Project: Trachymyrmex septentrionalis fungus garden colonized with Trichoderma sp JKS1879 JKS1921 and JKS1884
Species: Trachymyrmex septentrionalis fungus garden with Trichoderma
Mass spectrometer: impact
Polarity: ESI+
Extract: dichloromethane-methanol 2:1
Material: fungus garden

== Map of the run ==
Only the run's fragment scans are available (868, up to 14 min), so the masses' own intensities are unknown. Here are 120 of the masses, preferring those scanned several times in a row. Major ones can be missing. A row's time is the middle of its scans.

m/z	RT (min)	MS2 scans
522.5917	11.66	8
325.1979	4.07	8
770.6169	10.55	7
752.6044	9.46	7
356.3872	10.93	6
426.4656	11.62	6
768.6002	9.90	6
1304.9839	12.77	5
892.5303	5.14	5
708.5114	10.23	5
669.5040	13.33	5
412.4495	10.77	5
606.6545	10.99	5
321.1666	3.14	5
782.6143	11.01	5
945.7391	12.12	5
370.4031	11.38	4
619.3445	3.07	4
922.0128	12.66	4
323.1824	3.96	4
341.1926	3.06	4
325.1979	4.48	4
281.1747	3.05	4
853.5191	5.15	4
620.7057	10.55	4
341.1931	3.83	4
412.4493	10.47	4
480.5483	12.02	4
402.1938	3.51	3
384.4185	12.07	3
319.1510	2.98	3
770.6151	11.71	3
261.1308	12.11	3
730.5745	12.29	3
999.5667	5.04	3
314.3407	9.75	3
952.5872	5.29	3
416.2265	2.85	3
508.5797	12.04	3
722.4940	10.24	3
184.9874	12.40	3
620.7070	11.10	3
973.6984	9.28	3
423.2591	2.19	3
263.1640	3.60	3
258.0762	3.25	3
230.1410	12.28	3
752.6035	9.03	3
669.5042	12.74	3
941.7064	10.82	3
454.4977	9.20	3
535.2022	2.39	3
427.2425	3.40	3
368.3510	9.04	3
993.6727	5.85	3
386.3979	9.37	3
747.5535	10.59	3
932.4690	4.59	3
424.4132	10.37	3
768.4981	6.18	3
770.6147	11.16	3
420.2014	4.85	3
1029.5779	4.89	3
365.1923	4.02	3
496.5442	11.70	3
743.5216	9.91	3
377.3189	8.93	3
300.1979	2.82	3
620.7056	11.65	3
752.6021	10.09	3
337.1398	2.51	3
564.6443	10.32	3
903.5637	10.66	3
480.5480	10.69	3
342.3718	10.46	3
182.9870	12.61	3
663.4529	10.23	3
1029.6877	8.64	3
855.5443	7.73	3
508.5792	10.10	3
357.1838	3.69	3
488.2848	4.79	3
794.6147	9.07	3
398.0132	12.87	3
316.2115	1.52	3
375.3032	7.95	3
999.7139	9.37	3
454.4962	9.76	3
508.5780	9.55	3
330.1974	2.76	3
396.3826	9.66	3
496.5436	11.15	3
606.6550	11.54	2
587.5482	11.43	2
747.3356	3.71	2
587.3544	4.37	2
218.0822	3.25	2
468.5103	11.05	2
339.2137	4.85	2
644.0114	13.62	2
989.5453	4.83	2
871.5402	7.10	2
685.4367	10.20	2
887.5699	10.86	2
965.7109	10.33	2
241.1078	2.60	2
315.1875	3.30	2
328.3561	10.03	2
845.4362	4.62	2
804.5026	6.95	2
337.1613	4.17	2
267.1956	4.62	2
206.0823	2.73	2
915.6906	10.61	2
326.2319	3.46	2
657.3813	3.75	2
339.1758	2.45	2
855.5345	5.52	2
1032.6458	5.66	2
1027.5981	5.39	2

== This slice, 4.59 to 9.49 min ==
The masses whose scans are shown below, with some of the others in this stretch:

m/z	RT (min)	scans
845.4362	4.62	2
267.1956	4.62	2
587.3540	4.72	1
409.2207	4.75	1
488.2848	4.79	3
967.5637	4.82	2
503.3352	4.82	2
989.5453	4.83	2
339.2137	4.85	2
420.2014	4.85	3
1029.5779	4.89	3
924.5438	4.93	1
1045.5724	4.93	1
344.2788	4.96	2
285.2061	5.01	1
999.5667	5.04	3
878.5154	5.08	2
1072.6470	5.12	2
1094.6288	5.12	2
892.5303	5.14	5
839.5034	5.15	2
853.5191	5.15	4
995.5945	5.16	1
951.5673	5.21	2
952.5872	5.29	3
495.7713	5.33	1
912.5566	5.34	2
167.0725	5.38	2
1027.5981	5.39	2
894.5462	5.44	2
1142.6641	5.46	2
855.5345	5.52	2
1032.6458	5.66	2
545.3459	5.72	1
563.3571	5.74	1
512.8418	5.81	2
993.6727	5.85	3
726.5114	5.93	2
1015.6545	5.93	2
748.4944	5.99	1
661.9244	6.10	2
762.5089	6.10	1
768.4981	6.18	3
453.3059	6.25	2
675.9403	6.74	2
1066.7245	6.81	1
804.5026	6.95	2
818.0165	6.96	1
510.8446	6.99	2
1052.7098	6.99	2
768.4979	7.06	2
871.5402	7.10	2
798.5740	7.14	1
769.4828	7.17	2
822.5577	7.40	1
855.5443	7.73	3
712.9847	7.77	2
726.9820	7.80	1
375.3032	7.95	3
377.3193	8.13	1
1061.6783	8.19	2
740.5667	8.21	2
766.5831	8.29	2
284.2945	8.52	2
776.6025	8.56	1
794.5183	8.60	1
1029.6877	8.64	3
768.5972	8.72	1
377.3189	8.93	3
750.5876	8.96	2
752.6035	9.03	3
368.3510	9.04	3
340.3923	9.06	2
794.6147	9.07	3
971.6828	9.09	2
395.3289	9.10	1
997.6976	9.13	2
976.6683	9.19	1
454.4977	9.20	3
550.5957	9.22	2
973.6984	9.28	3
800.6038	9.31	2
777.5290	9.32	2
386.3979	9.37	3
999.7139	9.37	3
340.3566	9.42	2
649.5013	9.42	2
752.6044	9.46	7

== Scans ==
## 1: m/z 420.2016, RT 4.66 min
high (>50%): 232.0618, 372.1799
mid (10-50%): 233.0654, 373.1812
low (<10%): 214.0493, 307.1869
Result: Best ion formula, uncertain: C22H30NO7+. Confidence 0.54.
Structure candidates for C22H29NO7 [M+H]+, most likely first: Torrubiellone A, CCC(C=CC=CC=CC(=O)c1c(O)c(C2(O)CCC(O)CC2)cn(O)c1=O)CO: 14%; none of these: 86%
Peak assignments: m/z 232.0618 C12H10NO4+ (C10H20O3 lost); m/z 372.1799 C21H26NO5+ (CH4O2 lost)

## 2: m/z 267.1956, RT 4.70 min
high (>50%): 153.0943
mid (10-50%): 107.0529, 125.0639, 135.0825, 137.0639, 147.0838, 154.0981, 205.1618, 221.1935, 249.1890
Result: Composition C16H27O3+; not identified further. A better scan would help confirm this. Much of the strong signal is not assigned to this ion.

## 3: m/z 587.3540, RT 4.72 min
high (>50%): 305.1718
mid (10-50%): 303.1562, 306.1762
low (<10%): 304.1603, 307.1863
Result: Composition C32H52NaO8+; not identified further. Confidence 0.98.
Peak assignments: m/z 303.1562 C16H24NaO4+; m/z 305.1718 C16H26NaO4+

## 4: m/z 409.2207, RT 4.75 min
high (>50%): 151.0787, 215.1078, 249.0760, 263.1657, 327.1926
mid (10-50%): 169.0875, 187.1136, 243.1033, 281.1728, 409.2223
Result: Precursor loses C6H10O4 to 263.1657. Formula: undetermined. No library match.

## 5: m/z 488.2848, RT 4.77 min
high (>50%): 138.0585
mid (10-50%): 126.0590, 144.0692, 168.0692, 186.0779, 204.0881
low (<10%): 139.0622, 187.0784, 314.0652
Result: Best ion formula, uncertain: C24H42NO9+. A better scan would help confirm this. Much of the strong signal is not assigned to this ion.

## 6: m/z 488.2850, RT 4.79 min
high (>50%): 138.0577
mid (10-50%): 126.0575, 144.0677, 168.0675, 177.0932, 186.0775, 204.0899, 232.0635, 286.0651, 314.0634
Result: Best ion formula, uncertain: C24H42NO9+. Much of the strong signal is not assigned to this ion.

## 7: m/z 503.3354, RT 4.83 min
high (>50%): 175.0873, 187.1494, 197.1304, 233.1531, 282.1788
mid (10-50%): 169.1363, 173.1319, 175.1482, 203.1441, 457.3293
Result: Best ion formula, uncertain: C30H47O6+.

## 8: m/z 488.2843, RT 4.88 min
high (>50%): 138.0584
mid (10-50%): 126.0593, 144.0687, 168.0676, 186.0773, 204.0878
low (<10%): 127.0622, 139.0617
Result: Best ion formula, uncertain: C24H42NO9+. A better scan would help confirm this. Much of the strong signal is not assigned to this ion.

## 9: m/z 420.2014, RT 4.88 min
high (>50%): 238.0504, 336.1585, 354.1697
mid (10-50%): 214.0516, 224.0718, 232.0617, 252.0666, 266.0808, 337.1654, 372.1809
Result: Ion C22H30NO7+, likely [M+H]+ of C22H29NO7; structure open. Confidence 0.83.
Peak assignments: m/z 214.0516 C12H8NO3+; m/z 224.0718 C14H10NO2+; m/z 232.0617 C12H10NO4+ (C10H20O3 lost); m/z 238.0504 C11H10O6+•; m/z 266.0808 C13H14O6+•; m/z 336.1585 C18H24O6+•; m/z 337.1654 C18H25O6+ (C4H5NO lost); m/z 372.1809 C21H26NO5+ (CH4O2 lost)

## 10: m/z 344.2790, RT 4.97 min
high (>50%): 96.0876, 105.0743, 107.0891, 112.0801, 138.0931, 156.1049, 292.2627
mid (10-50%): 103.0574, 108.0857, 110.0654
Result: Composition C19H38NO4+; not identified further. Much of the strong signal is not assigned to this ion.

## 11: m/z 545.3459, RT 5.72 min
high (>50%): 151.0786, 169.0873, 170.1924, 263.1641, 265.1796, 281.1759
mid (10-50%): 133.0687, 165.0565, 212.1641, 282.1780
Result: Best ion formula, uncertain: C32H49O7+. Another ion of the same compound would help confirm this.

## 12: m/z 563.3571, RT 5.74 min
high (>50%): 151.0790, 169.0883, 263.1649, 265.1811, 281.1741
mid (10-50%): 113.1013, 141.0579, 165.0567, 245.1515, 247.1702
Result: Composition C32H51O8+; not identified further. Confidence 0.95.
Peak assignments: m/z 165.0567 C9H9O3+; m/z 247.1702 C16H23O2+; m/z 263.1649 C16H23O3+; m/z 265.1811 C16H25O3+; m/z 281.1741 C16H25O4+

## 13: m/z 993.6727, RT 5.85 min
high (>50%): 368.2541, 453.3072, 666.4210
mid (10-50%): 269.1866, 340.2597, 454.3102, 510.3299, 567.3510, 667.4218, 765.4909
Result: Ion C49H89N10O11+, likely [M+H]+ of C49H88N10O11; structure open. Confidence 0.78.

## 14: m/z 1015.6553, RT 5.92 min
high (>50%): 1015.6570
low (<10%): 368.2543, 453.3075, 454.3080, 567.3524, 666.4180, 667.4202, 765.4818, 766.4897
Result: Comes out with scan 13, and the two masses fit one molecule, C49H88N10O11, as [M+H]+ there and [M+Na]+ here. So this ion is probably C49H88N10NaO11+.

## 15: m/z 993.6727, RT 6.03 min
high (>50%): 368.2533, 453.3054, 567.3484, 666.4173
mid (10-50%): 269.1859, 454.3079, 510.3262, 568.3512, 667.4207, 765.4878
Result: Ion C49H89N10O11+, likely [M+H]+ of C49H88N10O11; structure open. Confidence 0.78.

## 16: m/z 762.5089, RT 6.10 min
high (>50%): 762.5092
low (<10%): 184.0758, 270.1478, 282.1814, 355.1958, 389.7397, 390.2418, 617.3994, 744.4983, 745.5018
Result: Level 4: C43H73NO8P+.
Peak assignments: m/z 184.0758 C12H10NO+; m/z 270.1478 C10H25NO5P+; m/z 355.1958 C25H25NO+•; m/z 390.2418 C19H37NO5P+; m/z 617.3994 C36H58O6P+ (C7H15NO2 lost); m/z 744.4983 C43H71NO7P+ (H2O lost); m/z 762.5092 precursor

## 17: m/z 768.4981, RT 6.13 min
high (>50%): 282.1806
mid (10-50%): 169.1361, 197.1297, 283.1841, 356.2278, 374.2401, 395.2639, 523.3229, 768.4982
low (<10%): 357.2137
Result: Best ion formula, uncertain: C36H66N9O9+. Confidence 0.55.
Peak assignments: m/z 197.1297 C10H17N2O2+; m/z 768.4982 precursor

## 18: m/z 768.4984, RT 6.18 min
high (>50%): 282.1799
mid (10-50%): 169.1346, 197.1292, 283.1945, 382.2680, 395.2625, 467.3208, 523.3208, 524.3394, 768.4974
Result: Best ion formula, uncertain: C36H66N9O9+. Confidence 0.55.
Peak assignments: m/z 169.1346 C9H17N2O+; m/z 197.1292 C10H17N2O2+; m/z 283.1945 C17H23N4+; m/z 523.3208 C20H43N8O8+; m/z 768.4974 precursor

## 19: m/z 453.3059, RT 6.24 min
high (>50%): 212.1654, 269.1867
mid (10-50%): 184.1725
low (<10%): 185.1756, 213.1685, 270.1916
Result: Best ion formula, uncertain: C23H41N4O5+. Confidence 0.70.
Peak assignments: m/z 212.1654 C12H22NO2+; m/z 269.1867 C14H25N2O3+ (C9H16N2O2 lost)

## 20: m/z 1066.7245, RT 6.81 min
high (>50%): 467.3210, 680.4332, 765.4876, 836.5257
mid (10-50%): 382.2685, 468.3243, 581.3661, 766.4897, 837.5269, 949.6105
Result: Ion C52H96N11O12+, likely [M+H]+ of C52H95N11O12; structure open. Confidence 0.76. Likely class: Polypeptides.
Structure candidates for C52H95N11O12 [M+H]+, most likely first: Trichogin A IV, CCCCCCCC(=O)NC(C)(C)C(=O)NCC(=O)NC(CC(C)C)C(=O)NC(C)(C)C(=O)NCC(=O)NCC(=O)NC(CC(C)C)C(=O)NC(C)(C)C(=O)NCC(=O)NC(C(=O)NC(CO)CC(C)C)C(C)CC: 38%; Hypocrin NPDG I, CCCCCCCC(=O)NC(C)(C)C(=O)NCC(=O)NC(CC(C)C)C(=O)NC(C)(C)C(=O)NCC(=O)NCC(=O)NC(CC(C)C)C(=O)NC(C)(C)C(=O)NCC(=O)NC(CC(C)C)C(=O)NC(CO)CC(C)C: 21%; none of these: 41%
Peak assignments: m/z 949.6105 C46H81N10O11+ (C6H15NO lost)

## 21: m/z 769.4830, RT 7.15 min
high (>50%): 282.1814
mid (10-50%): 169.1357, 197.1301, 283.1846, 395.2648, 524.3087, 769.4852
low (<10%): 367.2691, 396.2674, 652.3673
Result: Best ion formula, uncertain: C36H65N8O10+. Confidence 0.60.
Peak assignments: m/z 169.1357 C9H17N2O+; m/z 197.1301 C10H17N2O2+; m/z 652.3673 C30H50N7O9+ (C6H15NO lost); m/z 769.4852 precursor

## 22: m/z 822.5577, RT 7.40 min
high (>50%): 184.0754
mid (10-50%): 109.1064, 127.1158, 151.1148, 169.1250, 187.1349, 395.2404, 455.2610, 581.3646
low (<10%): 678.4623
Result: Best ion formula, uncertain: C46H81NO9P+. Confidence 0.57.
Peak assignments: m/z 187.1349 C10H19O3+; m/z 395.2404 C29H31O+; m/z 455.2610 C24H40O6P+; m/z 581.3646 C32H54O7P+

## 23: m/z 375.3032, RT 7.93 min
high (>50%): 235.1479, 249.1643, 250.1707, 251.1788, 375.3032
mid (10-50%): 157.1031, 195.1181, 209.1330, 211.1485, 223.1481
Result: Small ions: 157.1031 C12H13+. Candidate ion formulas, none certain: C20H43N2O2S+, score 0.13. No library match.

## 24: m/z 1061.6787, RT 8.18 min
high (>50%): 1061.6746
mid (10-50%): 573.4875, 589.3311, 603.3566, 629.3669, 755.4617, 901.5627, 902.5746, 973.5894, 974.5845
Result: Formula: undetermined. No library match.

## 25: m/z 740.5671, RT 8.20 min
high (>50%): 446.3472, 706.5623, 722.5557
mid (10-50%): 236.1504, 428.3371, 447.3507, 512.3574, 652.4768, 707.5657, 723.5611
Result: Best ion formula, uncertain: C42H78NO9+. Confidence 0.56.
Peak assignments: m/z 236.1504 C10H22NO5+; m/z 428.3371 C24H46NO5+; m/z 446.3472 C24H48NO6+; m/z 512.3574 C28H50NO7+; m/z 652.4768 C37H66NO8+ (C5H12O lost); m/z 722.5557 C42H76NO8+ (H2O lost)

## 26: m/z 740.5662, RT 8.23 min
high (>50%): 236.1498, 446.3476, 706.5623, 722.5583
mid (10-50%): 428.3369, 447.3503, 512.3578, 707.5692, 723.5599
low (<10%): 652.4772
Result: Best ion formula, uncertain: C42H78NO9+. Confidence 0.56.
Peak assignments: m/z 236.1498 C10H22NO5+; m/z 428.3369 C24H46NO5+; m/z 446.3476 C24H48NO6+; m/z 512.3578 C28H50NO7+; m/z 652.4772 C37H66NO8+ (C5H12O lost); m/z 722.5583 C42H76NO8+ (H2O lost)

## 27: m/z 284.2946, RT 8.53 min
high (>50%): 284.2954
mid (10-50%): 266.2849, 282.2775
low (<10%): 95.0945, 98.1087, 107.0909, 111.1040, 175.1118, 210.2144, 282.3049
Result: Ion C18H38NO+, likely [M+H]+ of C18H37NO; structure open.

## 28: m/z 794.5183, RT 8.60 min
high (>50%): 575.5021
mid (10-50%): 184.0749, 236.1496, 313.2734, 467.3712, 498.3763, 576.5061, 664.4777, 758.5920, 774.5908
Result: Best ion formula, uncertain: C40H77NO12P+. Confidence 0.57.
Peak assignments: m/z 184.0749 C5H15NO4P+; m/z 236.1496 C10H22NO5+; m/z 313.2734 C19H37O3+; m/z 467.3712 C28H52O3P+; m/z 498.3763 C28H53NO4P+

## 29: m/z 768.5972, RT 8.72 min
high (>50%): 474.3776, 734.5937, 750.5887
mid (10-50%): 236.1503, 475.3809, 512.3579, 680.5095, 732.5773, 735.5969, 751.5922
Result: Precursor loses H2O to 750.5887, 2 H2O to 732.5773. Formula: undetermined. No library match.

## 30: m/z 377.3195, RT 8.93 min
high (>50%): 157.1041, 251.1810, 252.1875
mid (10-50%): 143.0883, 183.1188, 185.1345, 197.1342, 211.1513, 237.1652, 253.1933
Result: Best ion formula, uncertain: C28H41+. Confidence 0.73.
Structure candidates, most likely first: CC(C)C(C)C=CC(C)C1CC=C2C3=C(CCC21C)C1(C)CCC(O)CC1=CC3 as [M+H-H2O]+: 8%; CC(C)C(C)C=CC(C)C1CCC2C3=CC=C4C=CCCC4(C)C3=CCC21C as [M+H]+: 7%; none of these: 85%
Peak assignments: m/z 183.1188 C14H15+ (C14H26 lost); m/z 185.1345 C14H17+ (C14H24 lost); m/z 197.1342 C15H17+ (C13H24 lost); m/z 237.1652 C18H21+ (C10H20 lost); m/z 251.1810 C19H23+ (C9H18 lost); m/z 252.1875 C19H24+•

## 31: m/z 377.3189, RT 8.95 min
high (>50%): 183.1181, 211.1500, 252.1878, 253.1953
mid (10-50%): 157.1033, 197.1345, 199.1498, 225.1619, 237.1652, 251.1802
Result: Best ion formula, uncertain: C28H41+. Confidence 0.73.
Structure candidates, most likely first: CC(C)C(C)C=CC(C)C1CC=C2C3=C(CCC21C)C1(C)CCC(O)CC1=CC3 as [M+H-H2O]+: 8%; CC(C)C(C)C=CC(C)C1CCC2C3=CC=C4C=CCCC4(C)C3=CCC21C as [M+H]+: 7%; none of these: 85%
Peak assignments: m/z 157.1033 C12H13+; m/z 183.1181 C14H15+ (C14H26 lost); m/z 197.1345 C15H17+ (C13H24 lost); m/z 199.1498 C15H19+ (C13H22 lost); m/z 211.1500 C16H19+ (C12H22 lost); m/z 237.1652 C18H21+ (C10H20 lost); m/z 251.1802 C19H23+ (C9H18 lost); m/z 252.1878 C19H24+•; m/z 253.1953 C19H25+ (C9H16 lost)

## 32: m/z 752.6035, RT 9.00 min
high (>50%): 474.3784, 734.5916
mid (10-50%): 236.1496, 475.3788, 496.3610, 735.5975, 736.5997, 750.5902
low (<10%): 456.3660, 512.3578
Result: Best ion formula, uncertain: C44H82NO8+. A better scan would help confirm this. Confidence 0.72.
Peak assignments: m/z 236.1496 C10H22NO5+; m/z 474.3784 C26H52NO6+; m/z 512.3578 C28H50NO7+; m/z 734.5916 C44H80NO7+ (H2O lost)

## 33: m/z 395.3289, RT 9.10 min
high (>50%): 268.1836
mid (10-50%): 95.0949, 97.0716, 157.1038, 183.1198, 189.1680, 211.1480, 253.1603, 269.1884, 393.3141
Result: Formula: undetermined. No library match.

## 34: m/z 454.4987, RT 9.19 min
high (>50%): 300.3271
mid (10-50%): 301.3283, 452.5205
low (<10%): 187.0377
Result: Best ion formula, uncertain: C30H64NO+. Confidence 0.81.
Peak assignments: m/z 300.3271 C19H42NO+ (C11H22 lost)

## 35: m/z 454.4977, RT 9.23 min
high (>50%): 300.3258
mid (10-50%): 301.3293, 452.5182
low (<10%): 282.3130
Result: Best ion formula, uncertain: C30H64NO+. Confidence 0.81.
Peak assignments: m/z 300.3258 C19H42NO+ (C11H22 lost)

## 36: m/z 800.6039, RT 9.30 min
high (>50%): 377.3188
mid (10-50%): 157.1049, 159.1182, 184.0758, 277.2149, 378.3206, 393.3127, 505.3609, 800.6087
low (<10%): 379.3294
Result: Small ions: 159.1182 C12H15+. Formula: undetermined. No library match.

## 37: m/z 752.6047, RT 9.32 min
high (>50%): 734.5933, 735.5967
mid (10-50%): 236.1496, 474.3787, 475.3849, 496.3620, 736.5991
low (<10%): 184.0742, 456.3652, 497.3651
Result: Candidate ion formulas, none certain: C42H83NNaO8+, score 0.16. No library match.

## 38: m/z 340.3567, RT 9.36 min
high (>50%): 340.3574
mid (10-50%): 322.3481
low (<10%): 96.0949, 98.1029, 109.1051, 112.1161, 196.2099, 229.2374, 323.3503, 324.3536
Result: Best ion formula, uncertain: C22H46NO+.

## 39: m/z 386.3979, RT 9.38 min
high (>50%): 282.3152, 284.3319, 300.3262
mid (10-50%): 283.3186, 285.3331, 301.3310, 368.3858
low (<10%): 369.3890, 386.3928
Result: Ion C24H52NO2+, likely [M+H]+ of C24H51NO2; structure open. Confidence 0.72.
Peak assignments: m/z 282.3152 C19H40N+ (C5H12O2 lost); m/z 284.3319 C19H42N+ (C5H10O2 lost); m/z 300.3262 C19H42NO+ (C5H10O lost)

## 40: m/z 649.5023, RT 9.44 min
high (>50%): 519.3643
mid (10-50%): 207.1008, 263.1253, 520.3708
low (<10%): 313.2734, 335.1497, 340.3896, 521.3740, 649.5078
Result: Best ion formula, uncertain: C37H70NaO7+. A better scan would help confirm this.

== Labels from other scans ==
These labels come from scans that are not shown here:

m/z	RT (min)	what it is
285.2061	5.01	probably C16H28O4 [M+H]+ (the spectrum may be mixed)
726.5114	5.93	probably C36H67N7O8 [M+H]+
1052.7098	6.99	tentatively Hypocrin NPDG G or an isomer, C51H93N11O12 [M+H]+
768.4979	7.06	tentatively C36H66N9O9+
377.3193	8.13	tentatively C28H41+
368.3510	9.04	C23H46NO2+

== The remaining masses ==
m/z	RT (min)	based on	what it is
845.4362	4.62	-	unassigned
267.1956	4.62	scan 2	probably C16H27O3+ (the spectrum may be mixed)
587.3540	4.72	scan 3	C32H52NaO8+
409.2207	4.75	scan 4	unassigned
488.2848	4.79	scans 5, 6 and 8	tentatively C24H42NO9+ (the spectrum may be mixed)
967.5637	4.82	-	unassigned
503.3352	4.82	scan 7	tentatively C30H47O6+
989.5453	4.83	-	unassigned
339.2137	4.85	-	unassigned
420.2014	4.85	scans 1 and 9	probably C22H29NO7 [M+H]+
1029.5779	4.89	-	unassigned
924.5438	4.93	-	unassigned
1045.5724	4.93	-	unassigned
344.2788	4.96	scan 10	probably C19H38NO4+ (the spectrum may be mixed)
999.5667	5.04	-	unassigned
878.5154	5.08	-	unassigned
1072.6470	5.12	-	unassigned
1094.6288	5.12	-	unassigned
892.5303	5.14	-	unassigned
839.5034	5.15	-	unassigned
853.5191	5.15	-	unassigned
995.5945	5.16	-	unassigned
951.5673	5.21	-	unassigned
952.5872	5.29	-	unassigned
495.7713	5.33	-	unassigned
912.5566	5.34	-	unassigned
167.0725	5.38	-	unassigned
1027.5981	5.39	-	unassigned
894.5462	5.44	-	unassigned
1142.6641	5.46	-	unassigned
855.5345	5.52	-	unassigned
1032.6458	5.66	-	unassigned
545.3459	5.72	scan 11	tentatively C32H49O7+
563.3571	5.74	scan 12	C32H51O8+
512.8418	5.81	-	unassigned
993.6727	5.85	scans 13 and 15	probably C49H88N10O11 [M+H]+
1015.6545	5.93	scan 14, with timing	probably [M+Na]+ of the molecule that gives 993.6727 (C49H88N10O11)
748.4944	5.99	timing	probably [M+Na]+ of the molecule that gives 726.5114 (C36H67N7O8)
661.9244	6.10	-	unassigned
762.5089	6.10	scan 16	C43H73NO8P+
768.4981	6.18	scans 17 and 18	tentatively C36H66N9O9+
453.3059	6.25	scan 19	tentatively C23H41N4O5+
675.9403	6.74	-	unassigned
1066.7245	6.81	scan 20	probably C52H95N11O12 [M+H]+
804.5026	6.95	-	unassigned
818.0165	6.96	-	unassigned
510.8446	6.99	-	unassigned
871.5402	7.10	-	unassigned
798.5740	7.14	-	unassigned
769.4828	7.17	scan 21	tentatively C36H65N8O10+
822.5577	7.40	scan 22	tentatively C46H81NO9P+
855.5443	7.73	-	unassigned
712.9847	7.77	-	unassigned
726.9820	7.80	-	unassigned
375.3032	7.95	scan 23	unassigned
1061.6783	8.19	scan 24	unassigned
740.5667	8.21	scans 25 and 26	tentatively C42H78NO9+
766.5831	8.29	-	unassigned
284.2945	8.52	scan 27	probably C18H37NO [M+H]+
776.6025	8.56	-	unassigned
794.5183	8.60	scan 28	tentatively C40H77NO12P+
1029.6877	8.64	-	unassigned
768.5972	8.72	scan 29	unassigned
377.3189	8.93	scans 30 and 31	tentatively C28H41+
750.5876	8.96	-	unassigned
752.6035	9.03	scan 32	tentatively C44H82NO8+
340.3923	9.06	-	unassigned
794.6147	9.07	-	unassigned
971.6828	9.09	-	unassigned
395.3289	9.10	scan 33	unassigned
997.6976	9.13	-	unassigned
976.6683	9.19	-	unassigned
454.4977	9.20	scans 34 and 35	tentatively C30H64NO+
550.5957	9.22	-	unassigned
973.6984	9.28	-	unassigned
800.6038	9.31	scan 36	unassigned
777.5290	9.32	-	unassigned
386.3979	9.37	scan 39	probably C24H51NO2 [M+H]+
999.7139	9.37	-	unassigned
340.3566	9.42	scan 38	tentatively C22H46NO+
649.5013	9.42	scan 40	tentatively C37H70NaO7+
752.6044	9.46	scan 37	unassigned

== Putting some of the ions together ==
- At 5.85 min, 2 masses probably come from one molecule, C49H88N10O11: 993.6727 [M+H]+ and 1015.6545 [M+Na]+.
- At 5.93 min, 2 masses probably come from one molecule, C36H67N7O8: 726.5114 [M+H]+ and 748.4944 [M+Na]+.